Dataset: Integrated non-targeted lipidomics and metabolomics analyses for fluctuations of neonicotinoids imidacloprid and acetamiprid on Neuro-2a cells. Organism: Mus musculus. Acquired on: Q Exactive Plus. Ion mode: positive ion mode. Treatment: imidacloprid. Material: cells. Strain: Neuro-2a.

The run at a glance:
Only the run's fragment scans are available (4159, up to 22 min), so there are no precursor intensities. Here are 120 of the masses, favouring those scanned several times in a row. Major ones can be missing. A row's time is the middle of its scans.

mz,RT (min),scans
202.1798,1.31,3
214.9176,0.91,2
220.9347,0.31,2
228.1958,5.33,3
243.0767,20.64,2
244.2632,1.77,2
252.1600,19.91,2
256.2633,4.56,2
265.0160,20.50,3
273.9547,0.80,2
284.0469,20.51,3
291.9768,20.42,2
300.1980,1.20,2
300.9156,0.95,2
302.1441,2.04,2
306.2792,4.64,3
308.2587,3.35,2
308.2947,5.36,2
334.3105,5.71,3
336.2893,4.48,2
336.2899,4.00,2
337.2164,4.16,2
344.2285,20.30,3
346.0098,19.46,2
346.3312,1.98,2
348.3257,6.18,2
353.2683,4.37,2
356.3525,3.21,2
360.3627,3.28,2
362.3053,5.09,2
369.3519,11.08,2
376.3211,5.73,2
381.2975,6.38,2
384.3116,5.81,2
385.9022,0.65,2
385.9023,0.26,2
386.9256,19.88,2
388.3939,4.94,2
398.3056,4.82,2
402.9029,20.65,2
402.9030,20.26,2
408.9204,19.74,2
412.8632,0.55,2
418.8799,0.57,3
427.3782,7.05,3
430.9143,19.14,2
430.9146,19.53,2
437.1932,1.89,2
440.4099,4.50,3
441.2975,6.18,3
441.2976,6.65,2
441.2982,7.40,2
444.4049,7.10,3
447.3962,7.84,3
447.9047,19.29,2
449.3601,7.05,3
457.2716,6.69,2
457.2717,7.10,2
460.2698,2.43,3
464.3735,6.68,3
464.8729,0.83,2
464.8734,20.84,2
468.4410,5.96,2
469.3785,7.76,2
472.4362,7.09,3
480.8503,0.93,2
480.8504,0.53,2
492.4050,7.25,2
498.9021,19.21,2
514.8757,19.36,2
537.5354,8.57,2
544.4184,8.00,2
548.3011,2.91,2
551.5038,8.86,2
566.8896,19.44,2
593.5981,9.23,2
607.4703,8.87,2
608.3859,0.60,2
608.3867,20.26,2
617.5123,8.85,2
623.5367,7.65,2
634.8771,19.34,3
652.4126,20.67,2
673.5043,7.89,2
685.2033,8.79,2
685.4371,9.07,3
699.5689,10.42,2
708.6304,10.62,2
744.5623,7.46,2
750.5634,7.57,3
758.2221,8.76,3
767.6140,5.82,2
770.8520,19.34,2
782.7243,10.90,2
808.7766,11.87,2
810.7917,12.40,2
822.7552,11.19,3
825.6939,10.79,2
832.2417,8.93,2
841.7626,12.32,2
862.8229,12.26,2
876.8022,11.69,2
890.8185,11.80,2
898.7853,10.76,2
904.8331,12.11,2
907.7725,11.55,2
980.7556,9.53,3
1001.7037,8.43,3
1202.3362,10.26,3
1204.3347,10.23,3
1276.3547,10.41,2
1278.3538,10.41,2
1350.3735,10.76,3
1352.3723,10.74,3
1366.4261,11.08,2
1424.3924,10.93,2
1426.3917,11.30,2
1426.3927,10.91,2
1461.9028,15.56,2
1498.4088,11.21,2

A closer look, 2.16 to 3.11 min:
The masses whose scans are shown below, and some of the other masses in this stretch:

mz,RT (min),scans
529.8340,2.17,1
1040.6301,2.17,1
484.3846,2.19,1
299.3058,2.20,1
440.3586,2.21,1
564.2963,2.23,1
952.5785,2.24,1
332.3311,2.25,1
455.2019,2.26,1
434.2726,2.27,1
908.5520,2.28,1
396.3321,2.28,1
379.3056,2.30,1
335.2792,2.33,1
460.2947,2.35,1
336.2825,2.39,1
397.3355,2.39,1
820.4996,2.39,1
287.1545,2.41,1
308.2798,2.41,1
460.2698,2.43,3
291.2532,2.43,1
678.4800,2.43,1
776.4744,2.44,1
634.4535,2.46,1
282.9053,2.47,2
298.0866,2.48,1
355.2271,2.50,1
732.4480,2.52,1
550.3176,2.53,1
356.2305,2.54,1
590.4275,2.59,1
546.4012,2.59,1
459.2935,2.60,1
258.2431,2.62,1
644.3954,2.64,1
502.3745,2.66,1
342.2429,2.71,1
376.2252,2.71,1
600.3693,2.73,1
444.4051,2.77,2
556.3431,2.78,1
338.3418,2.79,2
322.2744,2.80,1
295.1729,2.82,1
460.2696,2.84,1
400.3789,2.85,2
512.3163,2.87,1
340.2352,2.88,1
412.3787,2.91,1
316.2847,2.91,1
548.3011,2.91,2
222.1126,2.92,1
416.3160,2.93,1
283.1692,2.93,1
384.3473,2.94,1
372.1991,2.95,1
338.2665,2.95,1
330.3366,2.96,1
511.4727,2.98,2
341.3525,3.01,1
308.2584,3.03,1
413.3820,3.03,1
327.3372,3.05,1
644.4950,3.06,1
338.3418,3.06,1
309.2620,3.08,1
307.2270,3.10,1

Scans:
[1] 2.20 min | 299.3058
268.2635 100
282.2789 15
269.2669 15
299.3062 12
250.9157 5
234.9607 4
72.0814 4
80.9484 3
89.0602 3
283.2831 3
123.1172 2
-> Ion C18H39N2O+, likely [M+H]+ of C18H38N2O; structure open. Confidence 0.98.
Assigned peaks:
299.3062 = C18H39N2O+ (precursor)
282.2789 = C18H36NO+
268.2635 = C17H34NO+
Possible structures for C18H38N2O [M+H]+ (probability):
N-[3-(methylamino)propyl]tetradecanamide, CCCCCCCCCCCCCC(=O)NCCCNC (0.50)
something else (0.50)

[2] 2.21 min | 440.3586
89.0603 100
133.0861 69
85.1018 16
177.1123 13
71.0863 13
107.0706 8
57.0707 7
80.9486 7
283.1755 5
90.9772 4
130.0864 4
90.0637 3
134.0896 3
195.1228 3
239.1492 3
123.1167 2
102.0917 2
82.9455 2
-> Tentatively CCCCCCCCCCOCCOCCOCCOCCOCCOCCO or a related isomer (C22H46O7, [M+NH4]+). Confidence 0.61.
Assigned peaks:
283.1755 = C12H27O7+
177.1123 = C8H17O4+
133.0861 = C6H13O3+
107.0706 = C4H11O3+
89.0603 = C4H9O2+
85.1018 = C6H13+
71.0863 = C5H11+
57.0707 = C4H9+

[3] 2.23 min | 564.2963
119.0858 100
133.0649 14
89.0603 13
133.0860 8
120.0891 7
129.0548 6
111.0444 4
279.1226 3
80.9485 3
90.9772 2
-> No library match. Candidate ion formulas, none certain: C33H42NO7+, score 0.58. Assuming C33H42NO7+: peaks explained: 133.0649 C9H9O+, 129.0548 C6H9O3+, 119.0858 C9H11+.

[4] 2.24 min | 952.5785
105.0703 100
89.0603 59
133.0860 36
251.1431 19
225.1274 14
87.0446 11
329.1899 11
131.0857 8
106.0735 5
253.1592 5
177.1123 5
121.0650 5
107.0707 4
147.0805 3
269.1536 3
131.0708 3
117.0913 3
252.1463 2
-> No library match. Formula: undetermined. Fragments with one fitting formula: 131.0857 C10H11+, 105.0703 C8H9+, 89.0603 C4H9O2+, 87.0446 C4H7O2+. Often a marker: 89.0603 (polyethylene glycol unit); isomers are possible.

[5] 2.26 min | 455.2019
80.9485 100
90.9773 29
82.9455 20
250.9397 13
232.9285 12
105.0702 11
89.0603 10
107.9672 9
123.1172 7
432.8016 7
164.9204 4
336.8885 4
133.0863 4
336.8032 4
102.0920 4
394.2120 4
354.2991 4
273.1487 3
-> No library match. Formula: undetermined. Fragments with one fitting formula: 105.0702 C8H9+, 89.0603 C4H9O2+.

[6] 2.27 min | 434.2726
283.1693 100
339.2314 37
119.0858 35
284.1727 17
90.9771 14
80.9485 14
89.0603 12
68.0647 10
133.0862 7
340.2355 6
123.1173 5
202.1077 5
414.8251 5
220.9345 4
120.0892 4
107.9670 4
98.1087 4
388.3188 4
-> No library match. Formula: undetermined. Fragments with one fitting formula: 133.0862 C6H13O3+, 119.0858 C9H11+, 89.0603 C4H9O2+.

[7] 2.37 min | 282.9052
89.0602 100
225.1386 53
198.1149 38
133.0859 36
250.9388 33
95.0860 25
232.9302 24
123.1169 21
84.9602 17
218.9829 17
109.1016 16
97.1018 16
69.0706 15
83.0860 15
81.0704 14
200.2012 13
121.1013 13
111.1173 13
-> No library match. Formula: undetermined. Fragments with one fitting formula: 81.0704 C6H9+, 69.0706 C5H9+.

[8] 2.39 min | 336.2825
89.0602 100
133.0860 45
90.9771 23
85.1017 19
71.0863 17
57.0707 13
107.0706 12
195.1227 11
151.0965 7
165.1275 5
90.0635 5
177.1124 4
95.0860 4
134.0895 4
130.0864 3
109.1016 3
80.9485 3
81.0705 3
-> Tentatively 2-[2-[2-(2-decoxyethoxy)ethoxy]ethoxy]ethanol, CCCCCCCCCCOCCOCCOCCOCCO or a related isomer (C18H38O5, [M+H]+). What was isolated is the M+1 isotope of that ion. Confidence 0.58.

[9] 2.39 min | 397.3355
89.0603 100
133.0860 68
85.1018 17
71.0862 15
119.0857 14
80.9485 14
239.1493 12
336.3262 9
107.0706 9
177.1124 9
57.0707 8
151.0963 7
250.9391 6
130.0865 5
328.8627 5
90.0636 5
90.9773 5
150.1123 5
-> Tentative composition C20H46NO6+. What was isolated is the M+1 isotope of that ion. Confidence 0.62.

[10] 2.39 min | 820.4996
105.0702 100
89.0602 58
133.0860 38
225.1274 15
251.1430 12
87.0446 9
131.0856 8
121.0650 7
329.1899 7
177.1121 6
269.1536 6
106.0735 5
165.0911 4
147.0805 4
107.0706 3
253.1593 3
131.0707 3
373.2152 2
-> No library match. Formula: undetermined. Fragments with one fitting formula: 131.0856 C10H11+, 121.0650 C8H9O+, 105.0702 C8H9+, 89.0602 C4H9O2+, 87.0446 C4H7O2+. Often a marker: 89.0602 (polyethylene glycol unit); isomers are possible.

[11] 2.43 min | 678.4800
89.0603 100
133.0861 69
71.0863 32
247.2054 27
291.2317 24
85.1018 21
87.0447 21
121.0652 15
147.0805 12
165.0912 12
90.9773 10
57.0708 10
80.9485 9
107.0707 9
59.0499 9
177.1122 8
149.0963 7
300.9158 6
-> Ion C35H68NO11+, likely [M+NH4]+ of C35H64O11; structure open. Confidence 0.96.
Assigned peaks:
291.2317 = C19H31O2+
247.2054 = C17H27O+
177.1122 = C8H17O4+
165.0912 = C10H13O2+
149.0963 = C10H13O+
147.0805 = C10H11O+
133.0861 = C6H13O3+
121.0652 = C8H9O+
107.0707 = C4H11O3+
89.0603 = C4H9O2+
87.0447 = C4H7O2+
85.1018 = C6H13+
71.0863 = C5H11+
59.0499 = C3H7O+
57.0708 = C4H9+
Possible structures for C35H64O11 [M+NH4]+ (probability):
CCCCCCCCCc1ccc(OCCOCCOCCOCCOCCOCCOCCOCCOCCOCCO)cc1 (0.29)
CCCCCCC(C)(C)c1ccc(OCCOCCOCCOCCOCCOCCOCCOCCOCCOCCO)cc1 (0.14)
CC(C)C(C)CC(C)(C)c1ccc(OCCOCCOCCOCCOCCOCCOCCOCCOCCOCCO)cc1 (0.06)
CC(C)CCCCCCc1ccc(OCCOCCOCCOCCOCCOCCOCCOCCOCCOCCO)cc1 (0.03)
something else (0.48)

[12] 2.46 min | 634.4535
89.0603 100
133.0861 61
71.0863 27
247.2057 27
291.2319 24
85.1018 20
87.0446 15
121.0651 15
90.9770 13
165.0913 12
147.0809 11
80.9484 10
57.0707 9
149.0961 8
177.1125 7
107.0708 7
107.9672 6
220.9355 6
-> C33H60O10, [M+NH4]+: Nonoxynol-9 or an isomer (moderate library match). CCCCCCCCCc1ccc(OCCOCCOCCOCCOCCOCCOCCOCCOCCO)cc1.
Assigned peaks:
291.2319 = C19H31O2+
247.2057 = C17H27O+
177.1125 = C8H17O4+
165.0913 = C10H13O2+
149.0961 = C10H13O+
147.0809 = C10H11O+
133.0861 = C6H13O3+
121.0651 = C8H9O+
107.0708 = C4H11O3+
89.0603 = C4H9O2+
87.0446 = C4H7O2+
85.1018 = C6H13+
71.0863 = C5H11+
57.0707 = C4H9+

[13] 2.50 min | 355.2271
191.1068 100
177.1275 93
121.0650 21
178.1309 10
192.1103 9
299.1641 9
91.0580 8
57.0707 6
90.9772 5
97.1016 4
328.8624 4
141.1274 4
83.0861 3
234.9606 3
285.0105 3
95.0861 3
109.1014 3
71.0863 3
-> Ion C23H31O3+, likely [M+H]+ of C23H30O3; structure open. Confidence 0.95. Class: Benzene and substituted derivatives.
Assigned peaks:
299.1641 = C19H23O3+
191.1068 = C12H15O2+
177.1275 = C12H17O+
121.0650 = C8H9O+
97.1016 = C7H13+
57.0707 = C4H9+
Possible structures for C23H30O3 [M+H]+ (probability):
Cc1cc(C(C)(C)C)cc(Cc2cc(C(C)(C)C)cc(C=O)c2O)c1O (0.14)
something else (0.86)

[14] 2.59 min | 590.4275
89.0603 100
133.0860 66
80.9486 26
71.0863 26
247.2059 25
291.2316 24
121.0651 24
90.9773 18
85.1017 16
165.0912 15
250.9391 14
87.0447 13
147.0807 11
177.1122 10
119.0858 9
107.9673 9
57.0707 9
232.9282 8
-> Tentatively CCCCCCCCCc1ccc(OCCOCCOCCOCCOCCOCCOCCOCCO)cc1 or a related isomer (C31H56O9, [M+NH4]+). Confidence 0.52.
Assigned peaks:
291.2316 = C19H31O2+
247.2059 = C17H27O+
165.0912 = C10H13O2+
147.0807 = C10H11O+
121.0651 = C8H9O+
119.0858 = C9H11+
87.0447 = C4H7O2+
85.1017 = C6H13+
71.0863 = C5H11+
57.0707 = C4H9+
Possible structures for C31H56O9 [M+NH4]+ (probability):
CCCCCCCCCc1ccc(OCCOCCOCCOCCOCCOCCOCCOCCO)cc1 (0.42)
CCCCCCC(C)(C)c1ccc(OCCOCCOCCOCCOCCOCCOCCOCCO)cc1 (0.07)
CCC(C)CCC(CC)c1ccc(OCCOCCOCCOCCOCCOCCOCCOCCO)cc1 (0.03)
something else (0.48)

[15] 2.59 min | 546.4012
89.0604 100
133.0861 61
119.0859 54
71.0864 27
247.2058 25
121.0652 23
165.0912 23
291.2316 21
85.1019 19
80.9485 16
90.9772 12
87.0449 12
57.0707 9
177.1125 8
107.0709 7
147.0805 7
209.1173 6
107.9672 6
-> Ion C29H56NO8+, likely [M+NH4]+ of C29H52O8; structure open. Confidence 0.95.
Assigned peaks:
291.2316 = C19H31O2+
247.2058 = C17H27O+
209.1173 = C12H17O3+
165.0912 = C10H13O2+
147.0805 = C10H11O+
121.0652 = C8H9O+
119.0859 = C9H11+
107.0709 = C4H11O3+
87.0449 = C4H7O2+
85.1019 = C6H13+
71.0864 = C5H11+
57.0707 = C4H9+
Possible structures for C29H52O8 [M+NH4]+ (probability):
CCCCCCCCCc1ccc(OCCOCCOCCOCCOCCOCCOCCO)cc1 (0.49)
CCCCCCC(C)(C)c1ccc(OCCOCCOCCOCCOCCOCCOCCO)cc1 (0.06)
CCC(C)CCC(CC)c1ccc(OCCOCCOCCOCCOCCOCCOCCO)cc1 (0.05)
CC(C)CCCCCCc1ccc(OCCOCCOCCOCCOCCOCCOCCO)cc1 (0.03)
something else (0.37)

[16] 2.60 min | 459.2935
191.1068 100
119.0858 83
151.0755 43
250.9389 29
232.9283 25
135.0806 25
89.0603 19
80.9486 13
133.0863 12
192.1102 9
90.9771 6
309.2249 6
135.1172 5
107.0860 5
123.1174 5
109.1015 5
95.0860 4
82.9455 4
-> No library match. Formula: undetermined. Fragments with one fitting formula: 135.1172 C10H15+, 133.0863 C6H13O3+, 119.0858 C9H11+, 109.1015 C8H13+, 107.0860 C8H11+, 89.0603 C4H9O2+. Often a marker: 89.0603 (polyethylene glycol unit); isomers are possible.

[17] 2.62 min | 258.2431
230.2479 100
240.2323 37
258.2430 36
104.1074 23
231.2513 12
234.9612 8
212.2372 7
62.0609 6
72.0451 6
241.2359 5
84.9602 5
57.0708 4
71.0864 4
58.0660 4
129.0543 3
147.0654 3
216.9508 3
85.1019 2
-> Ion C15H32NO2+, likely [M+H]+ of C15H31NO2; structure open. Confidence 0.87.
Assigned peaks:
258.2430 = C15H32NO2+ (precursor)
240.2323 = C15H30NO+
230.2479 = C14H32NO+
212.2372 = C14H30N+
104.1074 = C5H14NO+
72.0451 = C3H6NO+
62.0609 = C2H8NO+
57.0708 = C4H9+

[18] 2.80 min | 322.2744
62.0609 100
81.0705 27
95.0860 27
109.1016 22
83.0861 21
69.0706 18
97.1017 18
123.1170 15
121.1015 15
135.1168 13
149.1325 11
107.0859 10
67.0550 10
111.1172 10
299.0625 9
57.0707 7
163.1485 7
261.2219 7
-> NAE 18:3, C20H35NO2, [M+H]+; N-acylethanolamine by its class-specific fragments. Double-bond position and branching are not determined.
Assigned peaks:
261.2219 = C18H29O+
163.1485 = C12H19+
149.1325 = C11H17+
135.1168 = C10H15+
121.1015 = C9H13+
111.1172 = C8H15+
109.1016 = C8H13+
107.0859 = C8H11+
97.1017 = C7H13+
95.0860 = C7H11+
83.0861 = C6H11+
81.0705 = C6H9+
69.0706 = C5H9+
67.0550 = C5H7+
62.0609 = C2H8NO+
57.0707 = C4H9+

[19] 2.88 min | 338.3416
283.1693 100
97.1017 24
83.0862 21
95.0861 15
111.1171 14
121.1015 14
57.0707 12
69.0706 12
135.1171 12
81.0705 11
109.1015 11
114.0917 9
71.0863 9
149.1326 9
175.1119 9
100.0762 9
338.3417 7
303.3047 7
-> Composition C22H44NO+; not identified further. Confidence 0.99.
Assigned peaks:
338.3417 = C22H44NO+ (precursor)
303.3047 = C22H39+
149.1326 = C11H17+
135.1171 = C10H15+
121.1015 = C9H13+
114.0917 = C6H12NO+
111.1171 = C8H15+
109.1015 = C8H13+
100.0762 = C5H10NO+
97.1017 = C7H13+
95.0861 = C7H11+
83.0862 = C6H11+
81.0705 = C6H9+
71.0863 = C5H11+
69.0706 = C5H9+
57.0707 = C4H9+

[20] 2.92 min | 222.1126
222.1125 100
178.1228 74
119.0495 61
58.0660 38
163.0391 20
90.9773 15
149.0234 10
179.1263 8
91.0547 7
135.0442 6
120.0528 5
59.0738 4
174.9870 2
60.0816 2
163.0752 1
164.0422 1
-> Composition C12H16NO3+; not identified further. Confidence 1.00.
Assigned peaks:
222.1125 = C12H16NO3+ (precursor)
178.1228 = C11H16NO+
163.0391 = C9H7O3+
149.0234 = C8H5O3+
135.0442 = C8H7O2+
119.0495 = C8H7O+
91.0547 = C7H7+
58.0660 = C3H8N+
Possible structures for C12H16NO3 [M]+ (probability):
C[N+](C)(C)CC(=O)c1ccc(C(=O)O)cc1 (in silico) (0.09)
C[N+](C)(C)C(C(=O)O)C(=O)c1ccccc1 (in silico) (0.07)
something else (0.84)

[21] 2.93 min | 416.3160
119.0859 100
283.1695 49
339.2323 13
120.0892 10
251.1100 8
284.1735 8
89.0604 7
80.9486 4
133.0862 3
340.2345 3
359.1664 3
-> Ion C26H42NO3+, likely [M+NH4]+ of C26H38O3; structure open. Confidence 0.82.
Assigned peaks:
339.2323 = C23H31O2+
119.0859 = C9H11+

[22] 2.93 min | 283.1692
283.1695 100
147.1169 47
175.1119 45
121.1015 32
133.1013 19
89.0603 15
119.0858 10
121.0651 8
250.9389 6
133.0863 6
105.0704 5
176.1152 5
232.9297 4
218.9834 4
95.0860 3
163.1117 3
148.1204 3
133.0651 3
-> Composition C19H23O2+; not identified further. Confidence 1.00.
Assigned peaks:
283.1695 = C19H23O2+ (precursor)
175.1119 = C12H15O+
163.1117 = C11H15O+
147.1169 = C11H15+
133.1013 = C10H13+
133.0651 = C9H9O+
121.1015 = C9H13+
121.0651 = C8H9O+
119.0858 = C9H11+
105.0704 = C8H9+
95.0860 = C7H11+

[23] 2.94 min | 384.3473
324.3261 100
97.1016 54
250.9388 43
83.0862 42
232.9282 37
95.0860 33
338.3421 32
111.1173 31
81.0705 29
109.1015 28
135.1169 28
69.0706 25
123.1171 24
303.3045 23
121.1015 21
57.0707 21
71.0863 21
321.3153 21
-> Composition C23H46NO3+; not identified further. Confidence 0.99.
Assigned peaks:
338.3421 = C22H44NO+
324.3261 = C21H42NO+
321.3153 = C22H41O+
303.3045 = C22H39+
135.1169 = C10H15+
121.1015 = C9H13+
111.1173 = C8H15+
109.1015 = C8H13+
97.1016 = C7H13+
95.0860 = C7H11+
83.0862 = C6H11+
81.0705 = C6H9+
71.0863 = C5H11+
69.0706 = C5H9+
57.0707 = C4H9+

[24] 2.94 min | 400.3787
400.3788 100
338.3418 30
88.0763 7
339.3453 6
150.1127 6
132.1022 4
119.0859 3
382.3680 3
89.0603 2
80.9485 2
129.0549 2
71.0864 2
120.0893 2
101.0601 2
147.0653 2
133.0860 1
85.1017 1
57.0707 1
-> Composition C24H50NO3+; not identified further. Confidence 0.96.
Assigned peaks:
400.3788 = C24H50NO3+ (precursor)
382.3680 = C24H48NO2+
338.3418 = C22H44NO+
150.1127 = C6H16NO3+
132.1022 = C6H14NO2+
129.0549 = C6H9O3+
119.0859 = C9H11+
101.0601 = C5H9O2+
88.0763 = C4H10NO+
85.1017 = C6H13+
71.0864 = C5H11+
57.0707 = C4H9+

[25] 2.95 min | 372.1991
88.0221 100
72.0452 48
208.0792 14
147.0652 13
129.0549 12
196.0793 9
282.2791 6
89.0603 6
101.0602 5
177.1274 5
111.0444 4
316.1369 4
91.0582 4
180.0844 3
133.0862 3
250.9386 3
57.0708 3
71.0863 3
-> Ion C22H30NO2S+, likely [M+H]+ of C22H29NO2S; structure open. Confidence 0.93.
Assigned peaks:
316.1369 = C18H22NO2S+
208.0792 = C11H14NOS+
196.0793 = C10H14NOS+
177.1274 = C12H17O+
111.0444 = C6H7O2+
101.0602 = C5H9O2+
88.0221 = C3H6NS+
72.0452 = C3H6NO+

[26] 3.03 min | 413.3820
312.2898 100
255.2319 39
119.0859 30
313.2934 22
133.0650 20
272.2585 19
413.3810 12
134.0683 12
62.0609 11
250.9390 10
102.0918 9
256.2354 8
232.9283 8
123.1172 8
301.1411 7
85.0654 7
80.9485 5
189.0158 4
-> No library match. Formula: undetermined. Fragments with one fitting formula: 119.0859 C9H11+, 102.0918 C5H12NO+, 85.0654 C5H9O+, 62.0609 C2H8NO+.

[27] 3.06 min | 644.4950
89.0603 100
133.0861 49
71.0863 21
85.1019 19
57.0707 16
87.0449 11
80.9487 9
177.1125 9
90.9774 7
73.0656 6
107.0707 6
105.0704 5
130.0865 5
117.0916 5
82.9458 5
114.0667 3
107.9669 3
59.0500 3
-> Tentatively CCCCCCCCCCCCOCCOCCOCCOCCOCCOCCOCCOCCOCCOCCO or a related isomer (C32H66O11, [M+NH4]+). Confidence 0.52. Class: Organooxygen compounds.
Assigned peaks:
177.1125 = C8H17O4+
133.0861 = C6H13O3+
117.0916 = C6H13O2+
107.0707 = C4H11O3+
105.0704 = C8H9+
89.0603 = C4H9O2+
87.0449 = C4H7O2+
85.1019 = C6H13+
73.0656 = C4H9O+
71.0863 = C5H11+
57.0707 = C4H9+

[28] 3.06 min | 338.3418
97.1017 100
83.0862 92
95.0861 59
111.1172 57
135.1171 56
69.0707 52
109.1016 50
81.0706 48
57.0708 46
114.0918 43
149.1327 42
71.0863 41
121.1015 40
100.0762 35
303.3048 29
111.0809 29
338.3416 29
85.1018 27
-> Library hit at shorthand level: FA 22:1 amide | C22H43NO | [M+H]+. Double-bond position and branching are not determined.
Assigned peaks:
338.3416 = C22H44NO+ (precursor)
303.3048 = C22H39+
149.1327 = C11H17+
135.1171 = C10H15+
121.1015 = C9H13+
114.0918 = C6H12NO+
111.1172 = C8H15+
111.0809 = C7H11O+
109.1016 = C8H13+
100.0762 = C5H10NO+
97.1017 = C7H13+
95.0861 = C7H11+
85.1018 = C6H13+
83.0862 = C6H11+
81.0706 = C6H9+
71.0863 = C5H11+
69.0707 = C5H9+
57.0708 = C4H9+

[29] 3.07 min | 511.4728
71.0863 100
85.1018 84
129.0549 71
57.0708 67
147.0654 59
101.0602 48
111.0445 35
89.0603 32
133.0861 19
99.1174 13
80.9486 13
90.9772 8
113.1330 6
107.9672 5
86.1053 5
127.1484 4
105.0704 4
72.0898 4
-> Composition C32H63O4+; not identified further. Confidence 0.98.
Assigned peaks:
147.0654 = C6H11O4+
129.0549 = C6H9O3+
127.1484 = C9H19+
113.1330 = C8H17+
111.0445 = C6H7O2+
105.0704 = C8H9+
101.0602 = C5H9O2+
99.1174 = C7H15+
85.1018 = C6H13+
71.0863 = C5H11+
57.0708 = C4H9+

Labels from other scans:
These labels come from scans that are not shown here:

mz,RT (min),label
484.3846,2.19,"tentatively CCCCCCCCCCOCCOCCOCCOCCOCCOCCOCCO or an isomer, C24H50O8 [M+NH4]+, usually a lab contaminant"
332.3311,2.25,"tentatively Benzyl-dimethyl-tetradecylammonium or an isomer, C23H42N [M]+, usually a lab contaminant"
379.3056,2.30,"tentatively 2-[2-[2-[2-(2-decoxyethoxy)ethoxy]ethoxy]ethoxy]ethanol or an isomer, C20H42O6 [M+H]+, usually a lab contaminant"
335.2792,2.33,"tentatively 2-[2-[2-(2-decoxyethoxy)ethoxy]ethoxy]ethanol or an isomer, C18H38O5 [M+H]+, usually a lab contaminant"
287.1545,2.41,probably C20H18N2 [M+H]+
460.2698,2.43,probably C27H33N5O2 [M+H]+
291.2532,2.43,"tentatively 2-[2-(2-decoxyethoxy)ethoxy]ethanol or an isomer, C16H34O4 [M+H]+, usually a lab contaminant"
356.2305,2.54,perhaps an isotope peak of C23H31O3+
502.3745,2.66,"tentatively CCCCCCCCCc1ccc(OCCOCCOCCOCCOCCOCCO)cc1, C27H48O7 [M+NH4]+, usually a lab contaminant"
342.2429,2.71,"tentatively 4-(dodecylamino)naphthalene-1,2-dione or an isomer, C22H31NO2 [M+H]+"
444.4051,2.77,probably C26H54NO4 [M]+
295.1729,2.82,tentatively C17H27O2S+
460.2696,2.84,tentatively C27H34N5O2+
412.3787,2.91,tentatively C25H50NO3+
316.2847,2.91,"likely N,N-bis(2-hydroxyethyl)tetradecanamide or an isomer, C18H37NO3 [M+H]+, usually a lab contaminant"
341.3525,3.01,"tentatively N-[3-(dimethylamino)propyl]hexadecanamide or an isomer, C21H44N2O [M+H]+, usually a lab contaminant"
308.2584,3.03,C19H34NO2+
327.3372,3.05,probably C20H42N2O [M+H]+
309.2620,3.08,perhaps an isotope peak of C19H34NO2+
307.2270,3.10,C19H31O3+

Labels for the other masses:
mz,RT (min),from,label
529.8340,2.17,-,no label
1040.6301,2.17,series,"probably a PEG-type polymer or detergent, in a series with steps of C2H4O"
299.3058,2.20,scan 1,probably C18H38N2O [M+H]+
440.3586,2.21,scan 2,"tentatively CCCCCCCCCCOCCOCCOCCOCCOCCOCCO or an isomer, C22H46O7 [M+NH4]+, usually a lab contaminant"
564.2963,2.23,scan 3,no label
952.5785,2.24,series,"probably a PEG-type polymer or detergent, in a series with steps of C2H4O"
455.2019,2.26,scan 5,no label
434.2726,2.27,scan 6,no label
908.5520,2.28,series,"probably a PEG-type polymer or detergent, in a series with steps of C2H4O"
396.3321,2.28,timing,"probably [M+NH4]+ of the molecule that gives 379.3056 (C20H42O6), usually a lab contaminant"
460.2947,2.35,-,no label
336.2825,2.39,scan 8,perhaps an isotope peak of C18H39O5+
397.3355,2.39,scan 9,perhaps an isotope peak of C20H46NO6+
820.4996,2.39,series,"probably a PEG-type polymer or detergent, in a series with steps of C2H4O"
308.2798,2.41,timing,"probably [M+NH4]+ of the molecule that gives 291.2532 (tentatively 2-[2-(2-decoxyethoxy)ethoxy]ethanol or an isomer), usually a lab contaminant"
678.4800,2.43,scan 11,"probably C35H64O11 [M+NH4]+, in a PEG-type series, so probably a contaminant"
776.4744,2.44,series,"probably a PEG-type polymer or detergent, in a series with steps of C2H4O"
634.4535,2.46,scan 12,"tentatively Nonoxynol-9 or an isomer, C33H60O10 [M+NH4]+, usually a lab contaminant"
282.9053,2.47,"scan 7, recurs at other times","no label (perhaps background, or a peak's tail)"
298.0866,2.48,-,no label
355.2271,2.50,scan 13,probably C23H30O3 [M+H]+
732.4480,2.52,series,"probably a PEG-type polymer or detergent, in a series with steps of C2H4O"
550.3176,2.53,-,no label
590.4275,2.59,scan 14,"tentatively CCCCCCCCCc1ccc(OCCOCCOCCOCCOCCOCCOCCOCCO)cc1 or an isomer, C31H56O9 [M+NH4]+, usually a lab contaminant"
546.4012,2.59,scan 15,"probably C29H52O8 [M+NH4]+, in a PEG-type series, so probably a contaminant"
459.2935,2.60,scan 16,no label
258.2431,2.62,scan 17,probably C15H31NO2 [M+H]+
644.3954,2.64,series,"probably a PEG-type polymer or detergent, in a series with steps of C2H4O"
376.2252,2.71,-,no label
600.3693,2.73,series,"probably a PEG-type polymer or detergent, in a series with steps of C2H4O"
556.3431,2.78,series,"probably a PEG-type polymer or detergent, in a series with steps of C2H4O"
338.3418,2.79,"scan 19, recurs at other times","C22H44NO+ (perhaps background, or a peak's tail)"
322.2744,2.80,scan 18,"NAE 18:3, C20H35NO2 [M+H]+"
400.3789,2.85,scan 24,C24H50NO3+
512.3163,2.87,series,"probably a PEG-type polymer or detergent, in a series with steps of C2H4O"
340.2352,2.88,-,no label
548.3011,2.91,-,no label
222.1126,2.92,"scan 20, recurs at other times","C12H16NO3+ (perhaps background, or a peak's tail)"
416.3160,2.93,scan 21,probably C26H38O3 [M+NH4]+
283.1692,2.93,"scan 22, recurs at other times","C19H23O2+ (perhaps background, or a peak's tail)"
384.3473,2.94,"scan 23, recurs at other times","C23H46NO3+ (perhaps background, or a peak's tail)"
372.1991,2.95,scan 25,probably C22H29NO2S [M+H]+
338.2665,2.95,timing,"probably [M+Na]+ of the molecule that gives 316.2847 (likely N,N-bis(2-hydroxyethyl)tetradecanamide or an isomer), usually a lab contaminant"
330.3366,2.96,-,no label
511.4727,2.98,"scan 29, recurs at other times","C32H63O4+ (perhaps background, or a peak's tail)"
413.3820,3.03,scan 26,no label
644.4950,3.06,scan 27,"tentatively CCCCCCCCCCCCOCCOCCOCCOCCOCCOCCOCCOCCOCCOCCO or an isomer, C32H66O11 [M+NH4]+, usually a lab contaminant"
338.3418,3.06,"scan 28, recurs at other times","putatively FA 22:1 amide, C22H43NO [M+H]+, usually a lab contaminant (perhaps background, or a peak's tail)"

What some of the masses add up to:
- At 2.30 min, 2 masses probably come from one molecule, tentatively 2-[2-[2-[2-(2-decoxyethoxy)ethoxy]ethoxy]ethoxy]ethanol or an isomer (C20H42O6), usually a lab contaminant: 379.3056 [M+H]+ and 396.3321 [M+NH4]+.
- At 2.43 min, 2 masses probably come from one molecule, tentatively 2-[2-(2-decoxyethoxy)ethoxy]ethanol or an isomer (C16H34O4), usually a lab contaminant: 291.2532 [M+H]+ and 308.2798 [M+NH4]+.
- At 2.91 min, 2 masses probably come from one molecule, likely N,N-bis(2-hydroxyethyl)tetradecanamide or an isomer (C18H37NO3), usually a lab contaminant: 316.2847 [M+H]+ and 338.2665 [M+Na]+.